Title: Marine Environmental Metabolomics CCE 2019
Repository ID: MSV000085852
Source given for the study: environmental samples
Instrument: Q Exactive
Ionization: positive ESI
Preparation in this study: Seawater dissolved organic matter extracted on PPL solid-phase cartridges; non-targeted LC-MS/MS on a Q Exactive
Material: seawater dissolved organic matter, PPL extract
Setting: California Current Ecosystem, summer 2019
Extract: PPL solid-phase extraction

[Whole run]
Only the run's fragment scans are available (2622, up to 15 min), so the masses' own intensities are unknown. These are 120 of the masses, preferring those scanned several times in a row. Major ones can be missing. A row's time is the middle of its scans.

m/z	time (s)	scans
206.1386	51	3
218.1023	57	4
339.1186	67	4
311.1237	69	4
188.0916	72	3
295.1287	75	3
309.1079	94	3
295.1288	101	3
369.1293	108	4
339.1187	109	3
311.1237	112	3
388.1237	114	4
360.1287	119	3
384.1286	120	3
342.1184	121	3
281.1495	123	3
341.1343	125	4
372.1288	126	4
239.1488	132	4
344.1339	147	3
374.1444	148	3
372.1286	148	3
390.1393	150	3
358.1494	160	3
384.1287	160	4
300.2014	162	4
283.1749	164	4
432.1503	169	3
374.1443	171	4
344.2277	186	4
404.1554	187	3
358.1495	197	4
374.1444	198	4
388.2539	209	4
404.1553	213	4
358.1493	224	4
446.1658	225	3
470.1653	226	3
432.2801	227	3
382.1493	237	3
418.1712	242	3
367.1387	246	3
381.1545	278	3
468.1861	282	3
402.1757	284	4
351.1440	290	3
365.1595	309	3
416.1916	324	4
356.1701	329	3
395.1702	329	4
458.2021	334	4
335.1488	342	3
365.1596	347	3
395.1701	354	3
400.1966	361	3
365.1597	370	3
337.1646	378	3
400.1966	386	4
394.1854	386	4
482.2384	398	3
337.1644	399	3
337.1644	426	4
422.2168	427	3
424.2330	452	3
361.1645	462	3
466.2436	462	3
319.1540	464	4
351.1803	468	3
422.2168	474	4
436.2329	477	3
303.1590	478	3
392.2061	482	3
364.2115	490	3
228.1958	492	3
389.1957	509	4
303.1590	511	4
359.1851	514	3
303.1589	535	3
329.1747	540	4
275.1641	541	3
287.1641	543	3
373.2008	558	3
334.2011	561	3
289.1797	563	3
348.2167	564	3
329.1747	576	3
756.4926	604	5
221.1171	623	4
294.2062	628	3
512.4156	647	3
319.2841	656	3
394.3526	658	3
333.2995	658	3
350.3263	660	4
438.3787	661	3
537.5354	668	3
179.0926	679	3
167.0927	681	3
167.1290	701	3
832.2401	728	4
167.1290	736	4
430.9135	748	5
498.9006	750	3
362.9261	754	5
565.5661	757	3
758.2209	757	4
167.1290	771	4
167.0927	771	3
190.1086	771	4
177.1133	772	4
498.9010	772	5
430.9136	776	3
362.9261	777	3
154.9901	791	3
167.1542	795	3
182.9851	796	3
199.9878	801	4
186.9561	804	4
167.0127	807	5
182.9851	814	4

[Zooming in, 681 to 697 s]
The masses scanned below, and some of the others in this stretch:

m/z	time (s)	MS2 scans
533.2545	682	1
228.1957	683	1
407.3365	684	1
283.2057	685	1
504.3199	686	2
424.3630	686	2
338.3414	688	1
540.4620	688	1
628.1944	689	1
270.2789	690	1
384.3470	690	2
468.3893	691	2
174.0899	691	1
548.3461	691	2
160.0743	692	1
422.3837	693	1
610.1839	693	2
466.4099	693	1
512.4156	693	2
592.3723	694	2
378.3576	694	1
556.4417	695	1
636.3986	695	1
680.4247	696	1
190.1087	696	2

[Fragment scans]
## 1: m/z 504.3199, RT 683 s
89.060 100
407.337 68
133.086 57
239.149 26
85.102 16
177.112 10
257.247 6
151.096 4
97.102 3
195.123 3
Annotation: Likely C12-alkyl-5-ethoxy-sulfate, CCCCCCCCCCCCOCCOCCOCCOCCOCCOS(=O)(=O)O or a close isomer (C22H46O9S, [M+NH4]+).
Assigned peaks:
- 257.247 = C16H33O2+
- 239.149 = C10H23O6+
- 177.112 = C8H17O4+
- 151.096 = C6H15O4+
- 133.086 = C6H13O3+
- 89.060 = C4H9O2+
- 85.102 = C6H13+

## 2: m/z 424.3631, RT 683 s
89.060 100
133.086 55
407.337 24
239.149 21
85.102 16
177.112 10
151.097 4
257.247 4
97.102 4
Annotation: Likely Laureth-5, CCCCCCCCCCCCOCCOCCOCCOCCOCCO or a close isomer (C22H46O6, [M+NH4]+). Class: Organooxygen compounds.
Assigned peaks:
- 407.337 = C22H47O6+ loss of NH3
- 239.149 = C10H23O6+
- 151.097 = C6H15O4+
- 85.102 = C6H13+

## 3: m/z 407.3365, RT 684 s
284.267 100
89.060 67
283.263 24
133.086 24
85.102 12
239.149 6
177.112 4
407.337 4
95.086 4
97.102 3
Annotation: Appears at about the same time as scan 2, and the two masses fit one molecule, C22H46O6, as [M+NH4]+ there and [M+H]+ here. That would make the ion C22H47O6+.

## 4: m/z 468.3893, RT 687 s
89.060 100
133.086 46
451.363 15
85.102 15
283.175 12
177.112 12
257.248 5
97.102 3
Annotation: Likely formula C24H50O7 ([M+NH4]+, ion C24H54NO7+).
Structure candidates for C24H50O7 [M+NH4]+, most likely first:
- 0.38 Hexaethylene glycol monododecyl ether, CCCCCCCCCCCCOCCOCCOCCOCCOCCOCCO
- 0.05 CCCCCCCCCCC(C)OCCOCCOCCOCCOCCOCCO (in silico)
- 0.57 none of these
Assigned peaks:
- 451.363 = C24H51O7+ loss of NH3
- 257.248 = C16H33O2+
- 85.102 = C6H13+

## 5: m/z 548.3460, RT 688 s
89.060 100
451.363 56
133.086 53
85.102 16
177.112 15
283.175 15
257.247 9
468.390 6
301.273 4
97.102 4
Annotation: Tentatively CCCCCCCCCCCCOCCOCCOCCOCCOCCOCCOS(=O)(=O)O or a related isomer (C24H50O10S, [M+NH4]+). Class: Organic sulfuric acids and derivatives.
Assigned peaks:
- 283.175 = C12H27O7+
- 177.112 = C8H17O4+
- 133.086 = C6H13O3+
- 89.060 = C4H9O2+
- 85.102 = C6H13+

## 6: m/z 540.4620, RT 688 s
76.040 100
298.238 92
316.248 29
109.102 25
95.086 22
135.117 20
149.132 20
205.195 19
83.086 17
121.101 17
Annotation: Tentatively CC(C)CCCCCCCCCCCC(=O)OC(CCCCCCCCCC(C)C)CC(=O)NCC(=O)O or a related isomer (C32H61NO5, [M+H]+). Class: Carboxylic acids and derivatives.
Structure candidates for C32H61NO5 [M+H]+, most likely first:
- 0.36 CC(C)CCCCCCCCCCCC(=O)OC(CCCCCCCCCC(C)C)CC(=O)NCC(=O)O
- 0.06 2-(8-pentadecanoyloxypentadecanoylamino)acetic acid, CCCCCCCCCCCCCCC(=O)OC(CCCCCCC)CCCCCCC(=O)NCC(=O)O
- 0.04 CC(C)CCCCCCCCCCC(=O)OC(CCCCCCCCCCC(C)C)CC(=O)NCC(=O)O
- 0.54 none of these
Assigned peaks:
- 316.248 = C17H34NO4+
- 205.195 = C15H25+
- 149.132 = C11H17+
- 135.117 = C10H15+
- 121.101 = C9H13+
- 109.102 = C8H13+
- 95.086 = C7H11+
- 83.086 = C6H11+
- 76.040 = C2H6NO2+

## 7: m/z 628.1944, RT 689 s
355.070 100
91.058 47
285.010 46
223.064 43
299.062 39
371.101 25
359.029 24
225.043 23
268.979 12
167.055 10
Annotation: Reads as siloxane background ion.

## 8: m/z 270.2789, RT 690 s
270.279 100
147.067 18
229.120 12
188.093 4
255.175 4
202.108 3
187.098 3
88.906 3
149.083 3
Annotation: Reads as siloxane background ion.

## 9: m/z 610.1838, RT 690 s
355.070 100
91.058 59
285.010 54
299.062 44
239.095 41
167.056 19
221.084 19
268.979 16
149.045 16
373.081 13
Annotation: Reads as siloxane background ion.

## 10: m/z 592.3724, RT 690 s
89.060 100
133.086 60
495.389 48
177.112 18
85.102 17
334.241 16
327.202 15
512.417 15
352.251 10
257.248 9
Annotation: Tentatively CCCCCCCCCCCCOCCOCCOCCOCCOCCOCCOCCOS(=O)(=O)O or a related isomer (C26H54O11S, [M+NH4]+). Class: Organic sulfuric acids and derivatives.
Assigned peaks:
- 495.389 = C26H55O8+ loss of H3NO3S
- 327.202 = C14H31O8+
- 257.248 = C16H33O2+
- 177.112 = C8H17O4+
- 133.086 = C6H13O3+
- 89.060 = C4H9O2+
- 85.102 = C6H13+

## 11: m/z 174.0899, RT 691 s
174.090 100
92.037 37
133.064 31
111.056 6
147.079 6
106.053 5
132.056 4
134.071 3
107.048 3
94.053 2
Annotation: Losses from the precursor: HCN to 147.079. Fragments with one fitting formula: 134.071 C7H8N3+, 132.056 C7H6N3+. No formula scored well. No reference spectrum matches.

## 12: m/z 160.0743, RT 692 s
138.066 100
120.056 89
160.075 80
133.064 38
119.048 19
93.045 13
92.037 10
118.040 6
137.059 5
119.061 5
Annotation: Losses from the precursor: HCN to 133.064. Fragments with one fitting formula: 120.056 C6H6N3+, 119.061 C7H7N2+, 118.040 C6H4N3+, 93.045 C5H5N2+. No formula scored well. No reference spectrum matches.

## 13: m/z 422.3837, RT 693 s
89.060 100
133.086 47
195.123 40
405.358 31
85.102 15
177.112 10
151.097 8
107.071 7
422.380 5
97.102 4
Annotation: Tentatively 2-[2-[2-(2-pentadecoxyethoxy)ethoxy]ethoxy]ethanol, CCCCCCCCCCCCCCCOCCOCCOCCOCCO or a related isomer (C23H48O5, [M+NH4]+). Class: Organooxygen compounds.
Assigned peaks:
- 405.358 = C23H49O5+ loss of NH3
- 195.123 = C8H19O5+
- 151.097 = C6H15O4+
- 107.071 = C4H11O3+
- 97.102 = C7H13+
- 85.102 = C6H13+

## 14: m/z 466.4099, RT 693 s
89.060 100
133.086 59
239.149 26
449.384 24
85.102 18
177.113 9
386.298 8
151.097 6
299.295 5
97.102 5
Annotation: Tentatively CCCCCCCCCCCCCCCOCCOCCOCCOCCOCCO or a related isomer (C25H52O6, [M+NH4]+).
Assigned peaks:
- 449.384 = C25H53O6+ loss of NH3
- 239.149 = C10H23O6+
- 151.097 = C6H15O4+
- 97.102 = C7H13+
- 85.102 = C6H13+

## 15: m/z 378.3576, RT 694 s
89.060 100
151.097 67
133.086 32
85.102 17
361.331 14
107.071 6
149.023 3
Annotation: Tentatively 2-[2-(2-pentadecoxyethoxy)ethoxy]ethanol, CCCCCCCCCCCCCCCOCCOCCOCCO or a related isomer (C21H44O4, [M+NH4]+). Class: Organooxygen compounds.
Assigned peaks:
- 361.331 = C21H45O4+ loss of NH3
- 151.097 = C6H15O4+
- 107.071 = C4H11O3+
- 85.102 = C6H13+

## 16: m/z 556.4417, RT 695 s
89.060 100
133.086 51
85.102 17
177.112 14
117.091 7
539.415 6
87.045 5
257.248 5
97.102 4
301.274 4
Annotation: Tentatively Octaethylene glycol monododecyl ether, CCCCCCCCCCCCOCCOCCOCCOCCOCCOCCOCCOCCO or a related isomer (C28H58O9, [M+NH4]+). Class: Organooxygen compounds.
Structure candidates for C28H58O9 [M+NH4]+, most likely first:
- 0.35 Octaethylene glycol monododecyl ether, CCCCCCCCCCCCOCCOCCOCCOCCOCCOCCOCCOCCO
- 0.65 none of these
Assigned peaks:
- 301.274 = C18H37O3+
- 257.248 = C16H33O2+
- 177.112 = C8H17O4+
- 133.086 = C6H13O3+
- 117.091 = C6H13O2+
- 97.102 = C7H13+
- 89.060 = C4H9O2+
- 87.045 = C4H7O2+
- 85.102 = C6H13+

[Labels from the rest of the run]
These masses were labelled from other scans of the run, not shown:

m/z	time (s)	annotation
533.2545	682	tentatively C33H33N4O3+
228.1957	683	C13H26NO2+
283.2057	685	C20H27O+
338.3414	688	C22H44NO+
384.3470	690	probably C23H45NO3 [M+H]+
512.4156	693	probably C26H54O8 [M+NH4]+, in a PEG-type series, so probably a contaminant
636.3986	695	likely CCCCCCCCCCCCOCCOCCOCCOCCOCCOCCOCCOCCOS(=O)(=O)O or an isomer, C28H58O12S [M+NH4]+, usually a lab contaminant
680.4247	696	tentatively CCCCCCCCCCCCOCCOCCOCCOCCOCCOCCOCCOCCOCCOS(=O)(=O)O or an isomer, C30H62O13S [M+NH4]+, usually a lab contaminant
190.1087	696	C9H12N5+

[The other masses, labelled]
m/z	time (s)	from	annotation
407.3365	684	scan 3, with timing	probably [M+H]+ of the molecule that gives 424.3630 (likely Laureth-5 or an isomer), usually a lab contaminant
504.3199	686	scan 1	likely C12-alkyl-5-ethoxy-sulfate or an isomer, C22H46O9S [M+NH4]+, usually a lab contaminant
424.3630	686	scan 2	likely Laureth-5 or an isomer, C22H46O6 [M+NH4]+, usually a lab contaminant
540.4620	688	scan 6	tentatively CC(C)CCCCCCCCCCCC(=O)OC(CCCCCCCCCC(C)C)CC(=O)NCC(=O)O or an isomer, C32H61NO5 [M+H]+
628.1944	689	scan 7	probably a siloxane background ion
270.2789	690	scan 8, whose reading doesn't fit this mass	not assigned
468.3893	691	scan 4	probably C24H50O7 [M+NH4]+, in a PEG-type series, so probably a contaminant
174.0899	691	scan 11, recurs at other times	not assigned (perhaps background, or a peak's tail)
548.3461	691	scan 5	tentatively CCCCCCCCCCCCOCCOCCOCCOCCOCCOCCOS(=O)(=O)O or an isomer, C24H50O10S [M+NH4]+, usually a lab contaminant
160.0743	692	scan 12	not assigned
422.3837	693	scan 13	tentatively 2-[2-[2-(2-pentadecoxyethoxy)ethoxy]ethoxy]ethanol or an isomer, C23H48O5 [M+NH4]+, usually a lab contaminant
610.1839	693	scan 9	probably a siloxane background ion
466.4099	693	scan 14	tentatively CCCCCCCCCCCCCCCOCCOCCOCCOCCOCCO or an isomer, C25H52O6 [M+NH4]+, usually a lab contaminant
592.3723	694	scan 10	tentatively CCCCCCCCCCCCOCCOCCOCCOCCOCCOCCOCCOS(=O)(=O)O or an isomer, C26H54O11S [M+NH4]+, usually a lab contaminant
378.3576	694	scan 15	tentatively 2-[2-(2-pentadecoxyethoxy)ethoxy]ethanol or an isomer, C21H44O4 [M+NH4]+, usually a lab contaminant
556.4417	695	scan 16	tentatively Octaethylene glycol monododecyl ether or an isomer, C28H58O9 [M+NH4]+, usually a lab contaminant

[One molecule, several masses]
- At 686 s, 2 masses probably come from one molecule, likely Laureth-5 or an isomer (C22H46O6), usually a lab contaminant: 424.3630 [M+NH4]+ and 407.3365 [M+H]+.